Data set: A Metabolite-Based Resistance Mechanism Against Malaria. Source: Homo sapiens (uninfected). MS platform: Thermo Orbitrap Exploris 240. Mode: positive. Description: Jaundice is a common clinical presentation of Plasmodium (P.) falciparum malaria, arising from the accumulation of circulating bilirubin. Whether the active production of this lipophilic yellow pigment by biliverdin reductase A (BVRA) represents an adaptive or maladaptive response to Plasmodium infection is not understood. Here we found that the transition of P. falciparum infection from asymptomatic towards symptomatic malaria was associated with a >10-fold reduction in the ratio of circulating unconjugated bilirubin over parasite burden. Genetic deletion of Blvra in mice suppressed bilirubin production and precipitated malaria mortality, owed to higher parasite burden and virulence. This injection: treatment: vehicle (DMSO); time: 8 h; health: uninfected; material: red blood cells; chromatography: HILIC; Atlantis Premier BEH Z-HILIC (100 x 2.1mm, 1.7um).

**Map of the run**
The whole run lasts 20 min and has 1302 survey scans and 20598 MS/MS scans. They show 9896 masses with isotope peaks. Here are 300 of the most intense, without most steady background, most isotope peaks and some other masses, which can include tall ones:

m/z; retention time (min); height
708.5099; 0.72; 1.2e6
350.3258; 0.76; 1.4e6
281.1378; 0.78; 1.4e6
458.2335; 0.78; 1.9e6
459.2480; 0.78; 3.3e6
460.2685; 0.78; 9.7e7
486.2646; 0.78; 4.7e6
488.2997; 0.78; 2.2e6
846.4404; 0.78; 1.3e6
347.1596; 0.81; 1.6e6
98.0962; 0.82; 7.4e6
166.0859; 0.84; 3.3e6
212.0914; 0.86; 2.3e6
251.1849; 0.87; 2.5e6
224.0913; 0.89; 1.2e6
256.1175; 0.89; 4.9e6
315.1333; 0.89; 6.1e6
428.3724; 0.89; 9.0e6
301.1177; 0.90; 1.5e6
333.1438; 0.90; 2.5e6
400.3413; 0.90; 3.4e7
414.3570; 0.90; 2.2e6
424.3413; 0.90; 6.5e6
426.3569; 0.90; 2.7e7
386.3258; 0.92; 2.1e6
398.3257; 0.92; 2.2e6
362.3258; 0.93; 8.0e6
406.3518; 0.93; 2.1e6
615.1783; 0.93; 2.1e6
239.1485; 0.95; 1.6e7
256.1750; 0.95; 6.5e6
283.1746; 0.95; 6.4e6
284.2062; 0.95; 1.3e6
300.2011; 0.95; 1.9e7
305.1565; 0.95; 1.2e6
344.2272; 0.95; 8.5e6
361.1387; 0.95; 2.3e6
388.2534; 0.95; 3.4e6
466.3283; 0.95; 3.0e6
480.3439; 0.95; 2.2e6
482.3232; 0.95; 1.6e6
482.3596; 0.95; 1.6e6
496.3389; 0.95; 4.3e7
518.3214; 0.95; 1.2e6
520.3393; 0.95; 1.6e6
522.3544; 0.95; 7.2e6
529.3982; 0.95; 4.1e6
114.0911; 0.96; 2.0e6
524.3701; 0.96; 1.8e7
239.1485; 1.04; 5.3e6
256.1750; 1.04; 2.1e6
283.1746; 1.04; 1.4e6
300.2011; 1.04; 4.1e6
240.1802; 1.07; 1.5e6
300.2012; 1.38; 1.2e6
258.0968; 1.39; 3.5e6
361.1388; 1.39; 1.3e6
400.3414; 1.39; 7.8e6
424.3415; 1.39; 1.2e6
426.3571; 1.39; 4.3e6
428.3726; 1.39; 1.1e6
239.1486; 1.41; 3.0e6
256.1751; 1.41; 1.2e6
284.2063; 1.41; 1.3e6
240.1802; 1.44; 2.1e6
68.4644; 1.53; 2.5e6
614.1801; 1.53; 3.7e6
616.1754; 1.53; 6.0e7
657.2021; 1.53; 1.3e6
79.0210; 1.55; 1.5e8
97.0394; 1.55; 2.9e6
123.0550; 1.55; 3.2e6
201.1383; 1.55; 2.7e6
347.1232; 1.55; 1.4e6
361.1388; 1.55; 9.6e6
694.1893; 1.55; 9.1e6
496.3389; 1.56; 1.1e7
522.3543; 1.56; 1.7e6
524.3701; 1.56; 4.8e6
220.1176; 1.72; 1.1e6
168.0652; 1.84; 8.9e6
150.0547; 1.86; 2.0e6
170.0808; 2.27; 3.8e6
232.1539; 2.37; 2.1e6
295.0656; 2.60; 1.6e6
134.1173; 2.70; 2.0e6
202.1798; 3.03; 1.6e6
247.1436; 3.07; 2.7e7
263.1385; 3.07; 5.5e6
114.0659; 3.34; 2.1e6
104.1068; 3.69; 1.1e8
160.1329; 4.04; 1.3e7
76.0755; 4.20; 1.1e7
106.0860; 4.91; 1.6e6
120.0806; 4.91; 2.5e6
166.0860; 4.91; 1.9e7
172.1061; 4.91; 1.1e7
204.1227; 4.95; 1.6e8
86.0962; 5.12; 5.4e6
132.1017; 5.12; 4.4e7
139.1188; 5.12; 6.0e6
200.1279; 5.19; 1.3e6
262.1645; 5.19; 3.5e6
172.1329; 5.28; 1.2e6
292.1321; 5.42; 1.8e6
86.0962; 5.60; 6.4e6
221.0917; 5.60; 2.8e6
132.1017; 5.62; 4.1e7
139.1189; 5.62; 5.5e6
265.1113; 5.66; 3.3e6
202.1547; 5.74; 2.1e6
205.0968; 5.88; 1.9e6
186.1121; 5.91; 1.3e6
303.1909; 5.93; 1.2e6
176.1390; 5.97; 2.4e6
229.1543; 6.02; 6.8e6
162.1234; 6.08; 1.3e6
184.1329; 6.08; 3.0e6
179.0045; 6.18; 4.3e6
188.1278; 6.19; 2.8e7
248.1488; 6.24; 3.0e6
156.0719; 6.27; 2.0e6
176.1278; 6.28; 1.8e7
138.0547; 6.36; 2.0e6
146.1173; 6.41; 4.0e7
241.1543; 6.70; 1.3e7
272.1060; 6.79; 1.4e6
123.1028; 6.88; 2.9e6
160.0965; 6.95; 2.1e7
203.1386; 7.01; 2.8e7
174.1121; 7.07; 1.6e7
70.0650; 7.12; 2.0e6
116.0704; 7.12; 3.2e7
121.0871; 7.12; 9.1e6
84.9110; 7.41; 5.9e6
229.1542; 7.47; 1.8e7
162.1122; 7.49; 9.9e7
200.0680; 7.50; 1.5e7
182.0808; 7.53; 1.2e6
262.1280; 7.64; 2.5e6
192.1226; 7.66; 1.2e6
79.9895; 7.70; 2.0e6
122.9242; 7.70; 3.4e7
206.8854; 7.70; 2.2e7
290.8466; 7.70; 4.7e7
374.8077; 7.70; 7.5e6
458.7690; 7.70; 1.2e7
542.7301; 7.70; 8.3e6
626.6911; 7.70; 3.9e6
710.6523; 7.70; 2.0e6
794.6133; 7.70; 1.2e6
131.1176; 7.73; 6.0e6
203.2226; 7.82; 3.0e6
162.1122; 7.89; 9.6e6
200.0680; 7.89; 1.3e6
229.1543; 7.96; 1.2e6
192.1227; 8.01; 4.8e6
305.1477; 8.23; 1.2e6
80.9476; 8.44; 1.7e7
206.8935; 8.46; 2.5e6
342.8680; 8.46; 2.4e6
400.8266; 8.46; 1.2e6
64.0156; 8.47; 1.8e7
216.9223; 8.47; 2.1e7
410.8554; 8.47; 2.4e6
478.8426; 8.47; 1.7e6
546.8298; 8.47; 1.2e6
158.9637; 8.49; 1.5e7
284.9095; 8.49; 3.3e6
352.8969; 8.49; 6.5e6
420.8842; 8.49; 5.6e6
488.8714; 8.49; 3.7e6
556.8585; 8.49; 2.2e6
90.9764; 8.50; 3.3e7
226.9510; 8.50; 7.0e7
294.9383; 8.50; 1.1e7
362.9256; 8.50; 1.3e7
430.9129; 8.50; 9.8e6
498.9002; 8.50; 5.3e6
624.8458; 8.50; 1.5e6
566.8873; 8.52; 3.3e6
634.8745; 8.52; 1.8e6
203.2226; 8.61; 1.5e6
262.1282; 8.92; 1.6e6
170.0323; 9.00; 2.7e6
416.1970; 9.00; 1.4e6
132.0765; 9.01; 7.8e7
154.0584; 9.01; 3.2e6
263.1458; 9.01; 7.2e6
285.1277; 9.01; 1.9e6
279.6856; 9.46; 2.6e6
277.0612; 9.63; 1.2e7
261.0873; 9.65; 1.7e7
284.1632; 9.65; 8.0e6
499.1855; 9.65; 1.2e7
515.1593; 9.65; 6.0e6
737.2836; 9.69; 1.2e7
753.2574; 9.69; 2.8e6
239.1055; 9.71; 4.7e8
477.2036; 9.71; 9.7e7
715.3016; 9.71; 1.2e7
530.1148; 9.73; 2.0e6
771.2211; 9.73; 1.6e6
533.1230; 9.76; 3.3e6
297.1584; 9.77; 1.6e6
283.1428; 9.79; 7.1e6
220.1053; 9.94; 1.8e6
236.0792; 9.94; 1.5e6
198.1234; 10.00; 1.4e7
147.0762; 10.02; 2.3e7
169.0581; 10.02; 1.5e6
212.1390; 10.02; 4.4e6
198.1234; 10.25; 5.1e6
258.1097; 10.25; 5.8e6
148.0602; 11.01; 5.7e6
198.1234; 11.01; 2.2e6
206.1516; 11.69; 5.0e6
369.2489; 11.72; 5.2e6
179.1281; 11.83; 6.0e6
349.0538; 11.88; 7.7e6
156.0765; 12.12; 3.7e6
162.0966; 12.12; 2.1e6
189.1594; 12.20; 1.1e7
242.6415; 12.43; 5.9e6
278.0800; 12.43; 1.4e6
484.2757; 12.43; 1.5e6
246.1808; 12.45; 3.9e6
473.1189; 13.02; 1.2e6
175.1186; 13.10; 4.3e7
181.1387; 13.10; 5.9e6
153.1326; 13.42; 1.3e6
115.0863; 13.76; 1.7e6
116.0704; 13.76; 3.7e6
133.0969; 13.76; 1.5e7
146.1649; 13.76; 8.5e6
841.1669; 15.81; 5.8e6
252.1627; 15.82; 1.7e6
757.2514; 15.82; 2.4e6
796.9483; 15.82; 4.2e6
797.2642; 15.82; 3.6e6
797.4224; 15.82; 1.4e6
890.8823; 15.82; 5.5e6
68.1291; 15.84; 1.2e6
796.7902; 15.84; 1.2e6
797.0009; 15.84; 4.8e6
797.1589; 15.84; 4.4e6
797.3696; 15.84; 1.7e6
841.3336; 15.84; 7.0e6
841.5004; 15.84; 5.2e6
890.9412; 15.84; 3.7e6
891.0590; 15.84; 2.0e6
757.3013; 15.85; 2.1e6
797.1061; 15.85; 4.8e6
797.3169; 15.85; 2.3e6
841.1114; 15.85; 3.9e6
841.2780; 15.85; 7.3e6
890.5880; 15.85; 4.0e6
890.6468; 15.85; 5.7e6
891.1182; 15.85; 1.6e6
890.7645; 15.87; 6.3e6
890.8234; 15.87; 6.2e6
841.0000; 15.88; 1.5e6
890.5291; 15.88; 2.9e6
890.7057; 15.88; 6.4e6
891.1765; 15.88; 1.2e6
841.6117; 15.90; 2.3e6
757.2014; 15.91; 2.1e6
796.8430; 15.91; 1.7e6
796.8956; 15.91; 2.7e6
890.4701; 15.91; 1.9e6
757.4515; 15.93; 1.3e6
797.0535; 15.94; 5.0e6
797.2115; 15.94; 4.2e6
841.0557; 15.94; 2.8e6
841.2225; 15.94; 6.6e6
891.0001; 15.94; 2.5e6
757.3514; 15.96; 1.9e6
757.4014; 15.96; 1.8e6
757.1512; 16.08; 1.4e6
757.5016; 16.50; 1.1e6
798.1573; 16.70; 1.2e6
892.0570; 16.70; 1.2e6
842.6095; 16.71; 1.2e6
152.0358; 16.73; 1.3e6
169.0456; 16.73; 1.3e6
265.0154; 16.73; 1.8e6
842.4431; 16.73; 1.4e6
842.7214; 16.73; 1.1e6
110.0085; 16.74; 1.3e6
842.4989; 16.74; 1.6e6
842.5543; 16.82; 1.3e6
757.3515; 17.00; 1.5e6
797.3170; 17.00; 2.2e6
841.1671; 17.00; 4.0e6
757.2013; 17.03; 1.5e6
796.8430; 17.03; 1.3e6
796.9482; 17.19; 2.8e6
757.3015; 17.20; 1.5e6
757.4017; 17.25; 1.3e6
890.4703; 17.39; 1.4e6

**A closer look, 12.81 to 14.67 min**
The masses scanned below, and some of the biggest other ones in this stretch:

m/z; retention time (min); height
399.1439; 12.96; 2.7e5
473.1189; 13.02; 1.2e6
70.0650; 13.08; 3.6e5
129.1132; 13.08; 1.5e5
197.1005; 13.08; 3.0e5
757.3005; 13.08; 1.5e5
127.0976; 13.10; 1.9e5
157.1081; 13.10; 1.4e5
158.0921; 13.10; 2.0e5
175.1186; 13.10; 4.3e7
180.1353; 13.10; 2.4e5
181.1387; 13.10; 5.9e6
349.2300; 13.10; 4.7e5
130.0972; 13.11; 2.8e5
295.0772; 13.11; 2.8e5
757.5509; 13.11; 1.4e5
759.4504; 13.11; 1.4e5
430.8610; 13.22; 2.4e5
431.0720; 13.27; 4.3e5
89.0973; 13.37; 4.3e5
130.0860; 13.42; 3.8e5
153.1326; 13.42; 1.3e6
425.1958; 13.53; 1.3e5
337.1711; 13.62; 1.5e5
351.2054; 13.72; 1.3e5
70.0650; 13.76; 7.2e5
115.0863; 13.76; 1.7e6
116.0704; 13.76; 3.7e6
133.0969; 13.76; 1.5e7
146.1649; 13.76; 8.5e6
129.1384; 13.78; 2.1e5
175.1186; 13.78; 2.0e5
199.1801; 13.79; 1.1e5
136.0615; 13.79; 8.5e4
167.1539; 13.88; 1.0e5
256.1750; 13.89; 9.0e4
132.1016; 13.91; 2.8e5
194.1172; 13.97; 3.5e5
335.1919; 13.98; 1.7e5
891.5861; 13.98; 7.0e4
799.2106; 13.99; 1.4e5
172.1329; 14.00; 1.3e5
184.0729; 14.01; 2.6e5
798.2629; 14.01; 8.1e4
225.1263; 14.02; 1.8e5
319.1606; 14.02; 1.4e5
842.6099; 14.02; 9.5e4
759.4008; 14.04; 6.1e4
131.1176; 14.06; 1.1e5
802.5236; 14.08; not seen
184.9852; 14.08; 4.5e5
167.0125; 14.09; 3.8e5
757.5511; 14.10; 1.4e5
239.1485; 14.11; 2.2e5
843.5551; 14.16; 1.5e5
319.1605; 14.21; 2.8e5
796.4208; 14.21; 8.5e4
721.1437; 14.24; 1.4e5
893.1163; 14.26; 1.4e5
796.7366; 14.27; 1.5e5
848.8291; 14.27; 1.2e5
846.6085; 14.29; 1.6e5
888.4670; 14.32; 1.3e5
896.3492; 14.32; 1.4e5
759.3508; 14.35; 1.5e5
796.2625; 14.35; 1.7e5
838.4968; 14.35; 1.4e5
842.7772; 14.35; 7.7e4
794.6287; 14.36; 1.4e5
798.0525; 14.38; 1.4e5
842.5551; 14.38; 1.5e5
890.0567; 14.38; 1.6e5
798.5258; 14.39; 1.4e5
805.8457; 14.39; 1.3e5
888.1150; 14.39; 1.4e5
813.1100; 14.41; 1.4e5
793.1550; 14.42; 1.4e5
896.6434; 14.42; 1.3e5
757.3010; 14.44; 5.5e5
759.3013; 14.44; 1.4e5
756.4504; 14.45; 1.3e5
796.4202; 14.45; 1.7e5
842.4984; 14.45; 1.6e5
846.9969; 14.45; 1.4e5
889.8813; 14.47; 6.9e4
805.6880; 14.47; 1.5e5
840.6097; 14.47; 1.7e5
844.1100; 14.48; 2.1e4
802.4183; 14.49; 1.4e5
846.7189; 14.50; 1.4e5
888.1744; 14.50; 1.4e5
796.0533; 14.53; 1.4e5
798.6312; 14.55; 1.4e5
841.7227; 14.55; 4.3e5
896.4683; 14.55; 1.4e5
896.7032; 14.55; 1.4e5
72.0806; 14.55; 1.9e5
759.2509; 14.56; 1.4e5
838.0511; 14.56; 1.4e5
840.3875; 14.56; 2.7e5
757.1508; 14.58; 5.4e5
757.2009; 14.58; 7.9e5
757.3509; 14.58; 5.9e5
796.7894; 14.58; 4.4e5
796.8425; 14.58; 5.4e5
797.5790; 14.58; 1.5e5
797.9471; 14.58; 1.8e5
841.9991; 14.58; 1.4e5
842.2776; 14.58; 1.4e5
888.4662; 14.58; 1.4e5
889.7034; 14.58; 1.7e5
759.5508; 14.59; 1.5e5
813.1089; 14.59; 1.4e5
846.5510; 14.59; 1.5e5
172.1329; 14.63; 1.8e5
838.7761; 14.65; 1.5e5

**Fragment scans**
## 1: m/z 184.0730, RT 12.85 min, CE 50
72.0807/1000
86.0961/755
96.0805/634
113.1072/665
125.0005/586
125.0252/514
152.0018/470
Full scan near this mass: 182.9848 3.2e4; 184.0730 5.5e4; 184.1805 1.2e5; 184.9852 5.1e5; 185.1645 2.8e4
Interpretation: Mass differences fit C3H9N to 125.0005, H3PO4 to 86.0961. Likely Phosphocholine, C[N+](C)(C)CCOP(=O)([O-])O (C5H15NO4P, [M]+). This scan alone may not settle the call. The spectrum may be mixed.
Possible structures for C5H14NO4P [M]+ (probability):
Phosphocholine, C[N+](C)(C)CCOP(=O)([O-])O 0.90
other 0.10

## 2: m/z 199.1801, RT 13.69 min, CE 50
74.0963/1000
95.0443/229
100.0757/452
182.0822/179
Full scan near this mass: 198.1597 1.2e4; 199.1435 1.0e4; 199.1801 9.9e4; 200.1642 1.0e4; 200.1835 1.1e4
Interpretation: Assigned ions: 100.0757 C5H10NO+, 74.0963 C4H12N+. Likely formula C11H22N2O ([M+H]+, ion C11H23N2O+).
Possible structures for C11H22N2O [M+H]+ (probability):
3-cyclohexyl-1,1-diethylurea, CCN(CC)C(=O)NC1CCCCC1 0.37
other 0.63

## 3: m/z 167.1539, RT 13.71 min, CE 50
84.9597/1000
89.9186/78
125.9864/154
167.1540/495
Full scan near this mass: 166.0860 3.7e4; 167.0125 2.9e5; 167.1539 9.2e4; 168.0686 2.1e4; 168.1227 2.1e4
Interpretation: Tentative composition C10H19N2+. Some main peaks are unassigned, so the spectrum may be mixed. The spectrum may be mixed.

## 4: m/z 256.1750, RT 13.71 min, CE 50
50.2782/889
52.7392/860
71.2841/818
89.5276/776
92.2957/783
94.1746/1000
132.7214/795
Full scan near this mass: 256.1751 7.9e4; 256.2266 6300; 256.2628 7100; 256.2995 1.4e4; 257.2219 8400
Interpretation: Ion formula C10H26NO6+; adduct and structure open. Another ion of the same compound would help confirm this. Some main peaks are unassigned, so the spectrum may be mixed.

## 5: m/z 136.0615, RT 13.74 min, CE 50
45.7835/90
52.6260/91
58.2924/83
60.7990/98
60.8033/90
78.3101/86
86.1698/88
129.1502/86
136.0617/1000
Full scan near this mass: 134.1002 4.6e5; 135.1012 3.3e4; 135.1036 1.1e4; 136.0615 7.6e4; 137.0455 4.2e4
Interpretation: Ion formula C5H6N5+; adduct and structure open. This scan alone may not settle the call.

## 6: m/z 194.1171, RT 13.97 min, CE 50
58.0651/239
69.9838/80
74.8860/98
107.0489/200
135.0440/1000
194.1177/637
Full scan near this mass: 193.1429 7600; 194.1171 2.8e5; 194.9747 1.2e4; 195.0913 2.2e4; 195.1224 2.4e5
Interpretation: Mass differences fit C3H9N to 135.0440. Low-mass fragments fit 107.0489 C7H7O+, 58.0651 C3H8N+.

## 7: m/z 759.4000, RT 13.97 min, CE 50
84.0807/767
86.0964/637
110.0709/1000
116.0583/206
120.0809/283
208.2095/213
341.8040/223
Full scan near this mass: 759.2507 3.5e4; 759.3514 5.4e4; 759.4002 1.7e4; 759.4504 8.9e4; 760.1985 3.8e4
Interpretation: Low-mass fragments fit 120.0809 C8H10N+, 110.0709 C5H8N3+, 86.0964 C5H12N+, 84.0807 C5H10N+. Commonly read as 120.0809 (phenylalanine immonium), 110.0709 (histidine immonium), 86.0964 (leucine or isoleucine immonium), though other structures fit. The spectrum may be mixed.

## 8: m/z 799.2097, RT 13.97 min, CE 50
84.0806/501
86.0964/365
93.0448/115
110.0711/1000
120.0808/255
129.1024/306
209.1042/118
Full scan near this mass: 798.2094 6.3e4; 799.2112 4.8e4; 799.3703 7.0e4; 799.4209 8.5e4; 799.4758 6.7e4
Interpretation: Low-mass fragments fit 129.1024 C6H13N2O+, 120.0808 C8H10N+, 110.0711 C5H8N3+, 86.0964 C5H12N+, 84.0806 C5H10N+. Commonly read as 120.0808 (phenylalanine immonium), 110.0711 (histidine immonium), 86.0964 (leucine or isoleucine immonium), though other structures fit. The spectrum may be mixed.

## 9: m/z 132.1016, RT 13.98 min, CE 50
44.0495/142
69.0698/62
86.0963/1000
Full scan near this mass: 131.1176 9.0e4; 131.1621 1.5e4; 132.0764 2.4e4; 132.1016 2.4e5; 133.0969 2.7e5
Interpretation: Mass differences fit CH2O2 to 86.0963. Assigned ions: 86.0963 C5H12N+, 69.0698 C5H9+, 44.0495 C2H6N+. Likely Leucine, CC(C)CC(N)C(=O)O or a close isomer (C6H13NO2, [M+H]+).

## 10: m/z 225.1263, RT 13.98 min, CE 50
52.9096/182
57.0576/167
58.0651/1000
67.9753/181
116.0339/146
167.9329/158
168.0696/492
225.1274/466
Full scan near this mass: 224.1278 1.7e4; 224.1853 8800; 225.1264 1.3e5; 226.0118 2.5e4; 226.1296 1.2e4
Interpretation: Ion formula C8H21N2O3S+; adduct and structure open. This scan alone may not settle the call.

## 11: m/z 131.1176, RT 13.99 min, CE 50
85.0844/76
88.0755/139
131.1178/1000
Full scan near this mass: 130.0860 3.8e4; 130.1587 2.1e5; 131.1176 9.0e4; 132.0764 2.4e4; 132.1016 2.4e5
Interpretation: Likely formula C6H14N2O ([M+H]+, ion C6H15N2O+). This scan alone may not settle the call.

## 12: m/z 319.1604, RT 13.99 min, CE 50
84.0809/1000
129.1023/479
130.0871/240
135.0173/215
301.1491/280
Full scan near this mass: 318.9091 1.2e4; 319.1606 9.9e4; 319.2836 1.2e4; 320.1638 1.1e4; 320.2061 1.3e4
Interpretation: Mass differences fit H2O to 301.1491. Fragments: 130.0871 C6H12NO2+, 129.1023 C6H13N2O+, 84.0809 C5H10N+. Tentative composition C12H23N4O6+. Class: Carboxylic acids and derivatives.
Possible structures for C12H22N4O6 [M+H]+ (probability):
aspartylglycyllysine, NCCCCC(NC(=O)CNC(=O)C(N)CC(=O)O)C(=O)O 0.28
glycylaspartyllysine, NCCCCC(NC(=O)C(CC(=O)O)NC(=O)CN)C(=O)O 0.05
Gly-Lys-Asp, NCCCCC(NC(=O)CN)C(=O)NC(CC(=O)O)C(=O)O 0.05
Lys-Gly-Asp, NCCCCC(N)C(=O)NCC(=O)NC(CC(=O)O)C(=O)O 0.04
other 0.58

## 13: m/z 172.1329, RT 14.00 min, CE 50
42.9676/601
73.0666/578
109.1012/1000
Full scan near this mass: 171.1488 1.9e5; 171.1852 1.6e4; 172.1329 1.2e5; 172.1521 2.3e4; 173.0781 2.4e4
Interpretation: Ion formula C9H18NO2+; adduct and structure open.

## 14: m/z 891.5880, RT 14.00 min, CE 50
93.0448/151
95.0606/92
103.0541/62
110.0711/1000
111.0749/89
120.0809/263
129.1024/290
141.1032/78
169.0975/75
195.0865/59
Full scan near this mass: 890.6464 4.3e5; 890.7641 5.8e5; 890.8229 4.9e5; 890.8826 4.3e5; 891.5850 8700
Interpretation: Low-mass fragments fit 129.1024 C6H13N2O+, 120.0809 C8H10N+, 110.0711 C5H8N3+, 95.0606 C5H7N2+, 93.0448 C5H5N2+. Commonly read as 120.0809 (phenylalanine immonium), 110.0711 (histidine immonium), though other structures fit. The spectrum may be mixed.

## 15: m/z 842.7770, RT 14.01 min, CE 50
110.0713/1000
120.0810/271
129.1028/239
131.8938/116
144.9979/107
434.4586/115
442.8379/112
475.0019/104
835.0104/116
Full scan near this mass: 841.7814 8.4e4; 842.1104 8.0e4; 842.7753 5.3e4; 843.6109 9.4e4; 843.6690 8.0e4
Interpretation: Low-mass fragments fit 120.0810 C8H10N+, 110.0713 C5H8N3+. Commonly read as 120.0810 (phenylalanine immonium), 110.0713 (histidine immonium), though other structures fit. The spectrum may be mixed.

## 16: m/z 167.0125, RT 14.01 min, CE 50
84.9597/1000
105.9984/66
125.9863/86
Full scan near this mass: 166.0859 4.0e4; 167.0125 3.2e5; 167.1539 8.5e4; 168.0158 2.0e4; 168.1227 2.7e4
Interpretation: Reads as calcium adduct ion (CaC5H7N2O2+). This scan alone may not settle the call.

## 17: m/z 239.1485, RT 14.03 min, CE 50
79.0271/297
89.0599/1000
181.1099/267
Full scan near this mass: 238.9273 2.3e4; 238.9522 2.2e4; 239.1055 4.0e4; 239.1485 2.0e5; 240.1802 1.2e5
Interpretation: Tentatively pentaethylene glycol, OCCOCCOCCOCCOCCO (C10H22O6, [M+H]+).
Possible structures for C10H22O6 [M+H]+ (probability):
pentaethylene glycol, OCCOCCOCCOCCOCCO 0.52
other 0.48

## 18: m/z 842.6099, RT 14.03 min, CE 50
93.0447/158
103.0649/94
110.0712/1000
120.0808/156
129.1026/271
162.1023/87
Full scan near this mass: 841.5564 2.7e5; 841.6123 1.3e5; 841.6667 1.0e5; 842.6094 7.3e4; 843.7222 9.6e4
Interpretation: Low-mass fragments fit 162.1023 C9H12N3+, 129.1026 C6H13N2O+, 120.0808 C8H10N+, 110.0712 C5H8N3+, 93.0447 C5H5N2+. Commonly read as 120.0808 (phenylalanine immonium), 110.0712 (histidine immonium), though other structures fit. The spectrum may be mixed.

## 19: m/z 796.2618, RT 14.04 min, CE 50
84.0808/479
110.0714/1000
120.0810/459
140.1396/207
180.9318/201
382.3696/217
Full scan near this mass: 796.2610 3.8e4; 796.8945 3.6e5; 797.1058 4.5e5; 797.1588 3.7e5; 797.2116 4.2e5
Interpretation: Low-mass fragments fit 120.0810 C8H10N+, 110.0714 C5H8N3+, 84.0808 C5H10N+. Commonly read as 120.0810 (phenylalanine immonium), 110.0714 (histidine immonium), 84.0808 (lysine or pipecolate immonium), though other structures fit. The spectrum may be mixed.

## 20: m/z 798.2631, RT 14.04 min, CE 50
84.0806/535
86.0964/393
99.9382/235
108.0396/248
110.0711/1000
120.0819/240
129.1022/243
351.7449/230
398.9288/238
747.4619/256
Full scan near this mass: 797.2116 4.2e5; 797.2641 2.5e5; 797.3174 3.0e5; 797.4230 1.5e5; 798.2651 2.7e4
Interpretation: Low-mass fragments fit 129.1022 C6H13N2O+, 110.0711 C5H8N3+, 86.0964 C5H12N+, 84.0806 C5H10N+. Commonly read as 110.0711 (histidine immonium), 86.0964 (leucine or isoleucine immonium), 84.0806 (lysine or pipecolate immonium), though other structures fit. The spectrum may be mixed.

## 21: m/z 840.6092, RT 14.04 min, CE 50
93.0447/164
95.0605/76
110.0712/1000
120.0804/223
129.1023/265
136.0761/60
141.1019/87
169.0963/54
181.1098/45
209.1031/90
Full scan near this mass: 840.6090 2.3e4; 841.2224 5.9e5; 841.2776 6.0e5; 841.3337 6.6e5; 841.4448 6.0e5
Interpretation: Low-mass fragments fit 141.1019 C7H13N2O+, 129.1023 C6H13N2O+, 120.0804 C8H10N+, 110.0712 C5H8N3+, 93.0447 C5H5N2+. Commonly read as 120.0804 (phenylalanine immonium), 110.0712 (histidine immonium), though other structures fit. The spectrum may be mixed.

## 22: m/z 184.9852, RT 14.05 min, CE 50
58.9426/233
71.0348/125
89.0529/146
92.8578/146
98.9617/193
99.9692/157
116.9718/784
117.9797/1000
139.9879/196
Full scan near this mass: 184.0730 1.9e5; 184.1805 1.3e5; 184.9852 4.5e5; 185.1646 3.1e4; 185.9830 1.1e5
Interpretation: Likely inorganic or metal-containing ion.

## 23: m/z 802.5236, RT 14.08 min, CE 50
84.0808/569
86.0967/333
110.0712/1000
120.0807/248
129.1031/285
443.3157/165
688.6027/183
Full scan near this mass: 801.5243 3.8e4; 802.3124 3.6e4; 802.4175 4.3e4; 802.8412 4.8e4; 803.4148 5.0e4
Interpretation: Low-mass fragments fit 120.0807 C8H10N+, 110.0712 C5H8N3+, 86.0967 C5H12N+, 84.0808 C5H10N+. Commonly read as 120.0807 (phenylalanine immonium), 110.0712 (histidine immonium), 86.0967 (leucine or isoleucine immonium), though other structures fit.

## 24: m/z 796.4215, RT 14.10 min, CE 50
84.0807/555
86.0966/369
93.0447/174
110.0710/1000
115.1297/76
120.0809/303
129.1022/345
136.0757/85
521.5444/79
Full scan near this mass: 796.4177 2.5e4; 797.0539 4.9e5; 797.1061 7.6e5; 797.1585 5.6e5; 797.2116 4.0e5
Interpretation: Low-mass fragments fit 129.1022 C6H13N2O+, 120.0809 C8H10N+, 110.0710 C5H8N3+, 86.0966 C5H12N+, 84.0807 C5H10N+. Commonly read as 120.0809 (phenylalanine immonium), 110.0710 (histidine immonium), 86.0966 (leucine or isoleucine immonium), though other structures fit. The spectrum may be mixed.

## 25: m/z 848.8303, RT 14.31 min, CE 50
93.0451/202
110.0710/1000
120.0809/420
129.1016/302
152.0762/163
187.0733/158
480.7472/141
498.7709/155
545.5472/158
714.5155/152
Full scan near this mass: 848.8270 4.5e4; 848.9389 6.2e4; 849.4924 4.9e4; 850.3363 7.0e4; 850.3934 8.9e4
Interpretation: Low-mass fragments fit 120.0809 C8H10N+, 110.0710 C5H8N3+, 93.0451 C5H5N2+. Commonly read as 120.0809 (phenylalanine immonium), 110.0710 (histidine immonium), though other structures fit. The spectrum may be mixed.

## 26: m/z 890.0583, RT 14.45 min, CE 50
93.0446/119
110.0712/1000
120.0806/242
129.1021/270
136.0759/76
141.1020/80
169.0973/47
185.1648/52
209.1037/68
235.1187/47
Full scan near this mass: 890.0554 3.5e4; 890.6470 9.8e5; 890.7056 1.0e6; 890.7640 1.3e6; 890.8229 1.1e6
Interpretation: Low-mass fragments fit 141.1020 C7H13N2O+, 129.1021 C6H13N2O+, 120.0806 C8H10N+, 110.0712 C5H8N3+, 93.0446 C5H5N2+. Commonly read as 120.0806 (phenylalanine immonium), 110.0712 (histidine immonium), though other structures fit. The spectrum may be mixed.

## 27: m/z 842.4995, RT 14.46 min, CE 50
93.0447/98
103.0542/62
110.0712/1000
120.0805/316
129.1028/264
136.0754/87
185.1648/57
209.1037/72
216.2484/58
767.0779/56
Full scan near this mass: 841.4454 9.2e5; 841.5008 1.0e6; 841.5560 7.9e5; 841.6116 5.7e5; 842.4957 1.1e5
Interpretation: Low-mass fragments fit 136.0754 C8H10NO+, 120.0805 C8H10N+, 110.0712 C5H8N3+, 103.0542 C8H7+, 93.0447 C5H5N2+. Commonly read as 120.0805 (phenylalanine immonium), 110.0712 (histidine immonium), though other structures fit. The spectrum may be mixed.

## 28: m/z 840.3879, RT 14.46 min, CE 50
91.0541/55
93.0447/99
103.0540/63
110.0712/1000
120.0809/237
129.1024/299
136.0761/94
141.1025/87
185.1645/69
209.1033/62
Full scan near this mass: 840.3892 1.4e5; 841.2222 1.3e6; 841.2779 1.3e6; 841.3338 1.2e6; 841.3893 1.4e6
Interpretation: Low-mass fragments fit 141.1025 C7H13N2O+, 129.1024 C6H13N2O+, 120.0809 C8H10N+, 110.0712 C5H8N3+, 93.0447 C5H5N2+. Commonly read as 120.0809 (phenylalanine immonium), 110.0712 (histidine immonium), though other structures fit. The spectrum may be mixed.

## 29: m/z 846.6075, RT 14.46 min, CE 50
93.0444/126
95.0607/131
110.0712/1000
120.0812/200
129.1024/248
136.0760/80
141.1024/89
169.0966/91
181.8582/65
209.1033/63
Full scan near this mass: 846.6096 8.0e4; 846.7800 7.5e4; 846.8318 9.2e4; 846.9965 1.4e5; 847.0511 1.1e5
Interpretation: Low-mass fragments fit 169.0966 C8H13N2O2+, 129.1024 C6H13N2O+, 110.0712 C5H8N3+, 95.0607 C5H7N2+, 93.0444 C5H5N2+. Commonly read as 110.0712 (histidine immonium), though other structures fit. The spectrum may be mixed.

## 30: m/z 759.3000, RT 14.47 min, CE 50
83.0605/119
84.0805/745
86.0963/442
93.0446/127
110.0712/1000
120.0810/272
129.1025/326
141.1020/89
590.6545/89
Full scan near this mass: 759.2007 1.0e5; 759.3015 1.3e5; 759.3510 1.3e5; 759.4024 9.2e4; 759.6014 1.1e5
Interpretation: Low-mass fragments fit 129.1025 C6H13N2O+, 120.0810 C8H10N+, 110.0712 C5H8N3+, 86.0963 C5H12N+, 84.0805 C5H10N+. Commonly read as 120.0810 (phenylalanine immonium), 110.0712 (histidine immonium), 86.0963 (leucine or isoleucine immonium), though other structures fit. The spectrum may be mixed.

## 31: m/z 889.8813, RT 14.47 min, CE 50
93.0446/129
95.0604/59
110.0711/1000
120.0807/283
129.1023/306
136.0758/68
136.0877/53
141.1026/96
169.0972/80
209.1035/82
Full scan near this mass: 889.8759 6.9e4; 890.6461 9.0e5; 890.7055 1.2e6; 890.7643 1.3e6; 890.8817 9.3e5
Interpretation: Low-mass fragments fit 169.0972 C8H13N2O2+, 129.1023 C6H13N2O+, 120.0807 C8H10N+, 110.0711 C5H8N3+, 93.0446 C5H5N2+. Commonly read as 120.0807 (phenylalanine immonium), 110.0711 (histidine immonium), though other structures fit. The spectrum may be mixed.

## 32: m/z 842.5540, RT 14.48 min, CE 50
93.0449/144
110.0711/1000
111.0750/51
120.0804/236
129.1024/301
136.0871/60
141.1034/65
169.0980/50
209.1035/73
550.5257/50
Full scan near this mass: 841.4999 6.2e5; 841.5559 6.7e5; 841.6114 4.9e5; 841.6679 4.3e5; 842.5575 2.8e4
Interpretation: Low-mass fragments fit 136.0871 C7H10N3+, 129.1024 C6H13N2O+, 120.0804 C8H10N+, 110.0711 C5H8N3+, 93.0449 C5H5N2+. Commonly read as 120.0804 (phenylalanine immonium), 110.0711 (histidine immonium), though other structures fit. The spectrum may be mixed.

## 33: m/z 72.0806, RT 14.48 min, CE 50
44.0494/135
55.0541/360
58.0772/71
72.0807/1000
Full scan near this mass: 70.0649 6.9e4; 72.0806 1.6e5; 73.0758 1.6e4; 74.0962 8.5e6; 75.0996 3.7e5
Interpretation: Mass differences fit NH3 to 55.0541, C2H4 to 44.0494. Peaks explained: 55.0541 C4H7+, 44.0494 C2H6N+. Likely formula C4H9N ([M+H]+, ion C4H10N+).
Possible structures for C4H9N [M+H]+ (probability):
Pyrrolidine, C1CCNC1 0.18
other 0.82

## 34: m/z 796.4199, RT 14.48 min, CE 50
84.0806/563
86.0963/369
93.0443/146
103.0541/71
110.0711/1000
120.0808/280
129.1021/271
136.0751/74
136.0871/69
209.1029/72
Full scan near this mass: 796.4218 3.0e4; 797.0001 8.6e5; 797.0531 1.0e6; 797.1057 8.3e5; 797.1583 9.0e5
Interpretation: Low-mass fragments fit 129.1021 C6H13N2O+, 120.0808 C8H10N+, 110.0711 C5H8N3+, 86.0963 C5H12N+, 84.0806 C5H10N+. Commonly read as 120.0808 (phenylalanine immonium), 110.0711 (histidine immonium), 86.0963 (leucine or isoleucine immonium), though other structures fit. The spectrum may be mixed.

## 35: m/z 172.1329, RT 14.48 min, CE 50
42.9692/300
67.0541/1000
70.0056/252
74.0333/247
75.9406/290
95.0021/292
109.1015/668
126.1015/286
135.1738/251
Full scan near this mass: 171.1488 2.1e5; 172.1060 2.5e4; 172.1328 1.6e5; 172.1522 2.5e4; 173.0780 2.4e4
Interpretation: Ion formula C9H18NO2+; adduct and structure open. This scan alone may not settle the call.

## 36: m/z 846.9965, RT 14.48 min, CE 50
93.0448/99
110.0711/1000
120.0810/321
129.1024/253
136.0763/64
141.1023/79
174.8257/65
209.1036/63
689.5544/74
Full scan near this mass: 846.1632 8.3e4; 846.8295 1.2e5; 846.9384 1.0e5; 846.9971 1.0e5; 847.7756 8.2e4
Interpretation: Low-mass fragments fit 141.1023 C7H13N2O+, 129.1024 C6H13N2O+, 120.0810 C8H10N+, 110.0711 C5H8N3+, 93.0448 C5H5N2+. Commonly read as 120.0810 (phenylalanine immonium), 110.0711 (histidine immonium), though other structures fit. The spectrum may be mixed.

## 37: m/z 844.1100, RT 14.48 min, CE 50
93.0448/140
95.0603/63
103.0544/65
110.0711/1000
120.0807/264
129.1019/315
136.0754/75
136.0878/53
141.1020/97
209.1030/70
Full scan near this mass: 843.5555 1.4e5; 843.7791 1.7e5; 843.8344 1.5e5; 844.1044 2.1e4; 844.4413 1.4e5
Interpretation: Low-mass fragments fit 141.1020 C7H13N2O+, 129.1019 C6H13N2O+, 120.0807 C8H10N+, 110.0711 C5H8N3+, 93.0448 C5H5N2+. Commonly read as 120.0807 (phenylalanine immonium), 110.0711 (histidine immonium), though other structures fit. The spectrum may be mixed.

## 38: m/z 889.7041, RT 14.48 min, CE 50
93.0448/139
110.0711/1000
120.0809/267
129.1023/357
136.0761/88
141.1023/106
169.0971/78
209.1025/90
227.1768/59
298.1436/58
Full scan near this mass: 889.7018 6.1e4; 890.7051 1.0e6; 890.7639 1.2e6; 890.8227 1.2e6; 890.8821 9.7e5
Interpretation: Low-mass fragments fit 141.1023 C7H13N2O+, 129.1023 C6H13N2O+, 120.0809 C8H10N+, 110.0711 C5H8N3+, 93.0448 C5H5N2+. Commonly read as 120.0809 (phenylalanine immonium), 110.0711 (histidine immonium), though other structures fit. The spectrum may be mixed.

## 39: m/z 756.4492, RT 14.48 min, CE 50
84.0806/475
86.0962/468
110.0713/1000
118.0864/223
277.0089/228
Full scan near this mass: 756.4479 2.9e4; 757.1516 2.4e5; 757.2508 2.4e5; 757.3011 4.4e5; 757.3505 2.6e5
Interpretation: Low-mass fragments fit 118.0864 C5H12NO2+, 110.0713 C5H8N3+, 86.0962 C5H12N+, 84.0806 C5H10N+. Commonly read as 110.0713 (histidine immonium), 86.0962 (leucine or isoleucine immonium), 84.0806 (lysine or pipecolate immonium), though other structures fit. The spectrum may be mixed.

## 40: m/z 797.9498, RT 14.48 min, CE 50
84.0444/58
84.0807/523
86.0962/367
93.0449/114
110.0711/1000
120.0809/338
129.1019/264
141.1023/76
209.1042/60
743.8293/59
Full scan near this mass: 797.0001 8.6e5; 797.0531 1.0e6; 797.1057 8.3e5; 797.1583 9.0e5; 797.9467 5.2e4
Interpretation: Low-mass fragments fit 129.1019 C6H13N2O+, 120.0809 C8H10N+, 110.0711 C5H8N3+, 86.0962 C5H12N+, 84.0807 C5H10N+. Commonly read as 120.0809 (phenylalanine immonium), 110.0711 (histidine immonium), 86.0962 (leucine or isoleucine immonium), though other structures fit. The spectrum may be mixed.

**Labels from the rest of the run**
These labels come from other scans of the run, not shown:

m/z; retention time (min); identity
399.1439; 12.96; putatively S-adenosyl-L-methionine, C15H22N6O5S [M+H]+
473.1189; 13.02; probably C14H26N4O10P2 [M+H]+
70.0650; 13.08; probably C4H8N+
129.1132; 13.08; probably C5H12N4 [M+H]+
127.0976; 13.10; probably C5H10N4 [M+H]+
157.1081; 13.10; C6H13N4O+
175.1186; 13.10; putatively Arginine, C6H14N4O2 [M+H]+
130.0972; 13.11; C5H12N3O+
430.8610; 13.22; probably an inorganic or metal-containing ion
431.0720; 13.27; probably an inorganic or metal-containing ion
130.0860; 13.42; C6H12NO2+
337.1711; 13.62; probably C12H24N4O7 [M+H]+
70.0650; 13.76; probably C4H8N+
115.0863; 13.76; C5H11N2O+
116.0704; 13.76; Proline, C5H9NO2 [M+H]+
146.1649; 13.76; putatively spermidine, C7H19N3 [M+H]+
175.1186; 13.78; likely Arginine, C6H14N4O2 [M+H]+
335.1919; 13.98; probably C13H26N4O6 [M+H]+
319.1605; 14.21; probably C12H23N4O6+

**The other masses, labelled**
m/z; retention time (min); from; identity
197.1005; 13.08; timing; probably [M+Na]+ of the molecule that gives 175.1186 (putatively Arginine)
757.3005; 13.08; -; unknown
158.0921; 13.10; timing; probably [M+H-NH3]+ of the molecule that gives 175.1186 (putatively Arginine)
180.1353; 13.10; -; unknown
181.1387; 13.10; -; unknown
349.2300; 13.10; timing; probably [2M+H]+ of the molecule that gives 175.1186 (putatively Arginine)
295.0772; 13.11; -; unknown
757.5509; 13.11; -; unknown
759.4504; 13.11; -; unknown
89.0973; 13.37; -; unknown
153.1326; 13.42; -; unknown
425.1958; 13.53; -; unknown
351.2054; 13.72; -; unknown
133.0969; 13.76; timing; probably [M+NH4]+ of the molecule that gives 116.0704 (Proline)
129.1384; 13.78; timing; probably [M+H-NH3]+ of the molecule that gives 146.1649 (putatively spermidine)
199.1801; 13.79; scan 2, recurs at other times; probably C11H22N2O [M+H]+ (perhaps background, or a peak's tail)
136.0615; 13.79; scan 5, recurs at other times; probably C5H6N5+ (perhaps background, or a peak's tail)
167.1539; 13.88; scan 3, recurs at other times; tentatively C10H19N2+ (the spectrum may be mixed) (perhaps background, or a peak's tail)
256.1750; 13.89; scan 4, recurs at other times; probably C10H26NO6+ (the spectrum may be mixed) (perhaps background, or a peak's tail)
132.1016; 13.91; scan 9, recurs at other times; likely Leucine or an isomer, C6H13NO2 [M+H]+ (perhaps background, or a peak's tail)
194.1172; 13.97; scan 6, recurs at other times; unknown (perhaps background, or a peak's tail)
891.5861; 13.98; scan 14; unknown
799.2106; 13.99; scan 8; unknown
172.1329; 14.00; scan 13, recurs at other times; probably C9H18NO2+ (perhaps background, or a peak's tail)
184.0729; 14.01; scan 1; likely Phosphocholine, C5H15NO4P [M]+ (the spectrum may be mixed)
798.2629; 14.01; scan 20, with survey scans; probably an isotope peak of 796.2615
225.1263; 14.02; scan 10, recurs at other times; probably C8H21N2O3S+ (perhaps background, or a peak's tail)
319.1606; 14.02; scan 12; tentatively C12H23N4O6+
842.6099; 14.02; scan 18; unknown
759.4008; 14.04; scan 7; unknown
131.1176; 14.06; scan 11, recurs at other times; probably C6H14N2O [M+H]+ (perhaps background, or a peak's tail)
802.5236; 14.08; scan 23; unknown
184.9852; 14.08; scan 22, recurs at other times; probably an inorganic or metal-containing ion (perhaps background, or a peak's tail)
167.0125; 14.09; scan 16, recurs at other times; probably a calcium adduct ion (perhaps background, or a peak's tail)
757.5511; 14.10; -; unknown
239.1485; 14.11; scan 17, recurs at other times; tentatively pentaethylene glycol, C10H22O6 [M+H]+, usually a lab contaminant (perhaps background, or a peak's tail)
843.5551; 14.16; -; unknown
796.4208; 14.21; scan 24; unknown
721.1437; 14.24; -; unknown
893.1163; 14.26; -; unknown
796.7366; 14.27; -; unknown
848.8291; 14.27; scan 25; unknown
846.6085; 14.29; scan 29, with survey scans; probably an isotope peak of 846.2702
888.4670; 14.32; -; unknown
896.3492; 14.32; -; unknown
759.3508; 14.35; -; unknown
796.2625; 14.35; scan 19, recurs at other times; unknown (perhaps background, or a peak's tail)
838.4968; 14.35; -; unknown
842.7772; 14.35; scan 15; unknown
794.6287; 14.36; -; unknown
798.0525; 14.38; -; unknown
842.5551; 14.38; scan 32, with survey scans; probably an isotope peak of 842.0549
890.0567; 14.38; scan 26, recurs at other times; unknown (perhaps background, or a peak's tail)
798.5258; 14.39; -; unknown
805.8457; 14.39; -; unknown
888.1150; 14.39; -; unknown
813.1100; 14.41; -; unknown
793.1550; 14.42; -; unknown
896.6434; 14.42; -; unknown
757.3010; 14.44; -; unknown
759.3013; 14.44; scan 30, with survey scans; probably an isotope peak of 757.3010
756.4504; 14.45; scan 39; unknown
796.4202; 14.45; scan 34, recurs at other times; unknown (perhaps background, or a peak's tail)
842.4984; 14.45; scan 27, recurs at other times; unknown (perhaps background, or a peak's tail)
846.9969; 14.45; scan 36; unknown
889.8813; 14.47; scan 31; unknown
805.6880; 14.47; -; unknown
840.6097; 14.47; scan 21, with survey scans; probably an isotope peak of 840.1088
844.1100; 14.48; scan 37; unknown
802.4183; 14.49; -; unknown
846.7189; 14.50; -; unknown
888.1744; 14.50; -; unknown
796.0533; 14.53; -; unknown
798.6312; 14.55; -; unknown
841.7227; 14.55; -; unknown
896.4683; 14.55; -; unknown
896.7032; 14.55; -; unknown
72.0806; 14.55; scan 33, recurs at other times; probably C4H9N [M+H]+ (perhaps background, or a peak's tail)
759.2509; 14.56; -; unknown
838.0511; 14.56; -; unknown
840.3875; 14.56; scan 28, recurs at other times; unknown (perhaps background, or a peak's tail)
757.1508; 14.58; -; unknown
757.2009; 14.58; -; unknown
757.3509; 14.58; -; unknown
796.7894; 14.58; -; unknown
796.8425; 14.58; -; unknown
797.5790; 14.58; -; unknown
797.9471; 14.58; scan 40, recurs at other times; unknown (perhaps background, or a peak's tail)
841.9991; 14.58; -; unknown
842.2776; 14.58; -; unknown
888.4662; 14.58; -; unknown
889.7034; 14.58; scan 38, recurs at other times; unknown (perhaps background, or a peak's tail)
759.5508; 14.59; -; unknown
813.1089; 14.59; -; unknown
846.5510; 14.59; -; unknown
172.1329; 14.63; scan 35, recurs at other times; probably C9H18NO2+ (perhaps background, or a peak's tail)
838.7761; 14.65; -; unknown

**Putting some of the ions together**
- At 13.10 min, 4 masses probably come from one molecule, putatively Arginine (C6H14N4O2): 175.1186 [M+H]+, 197.1005 [M+Na]+, 349.2300 [2M+H]+ and 158.0921 [M+H-NH3]+.
- At 13.76 min, 2 masses probably come from one molecule, putatively spermidine (C7H19N3): 146.1649 [M+H]+ and 129.1384 [M+H-NH3]+.
- At 13.76 min, 2 masses probably come from one molecule, Proline (C5H9NO2): 116.0704 [M+H]+ and 133.0969 [M+NH4]+.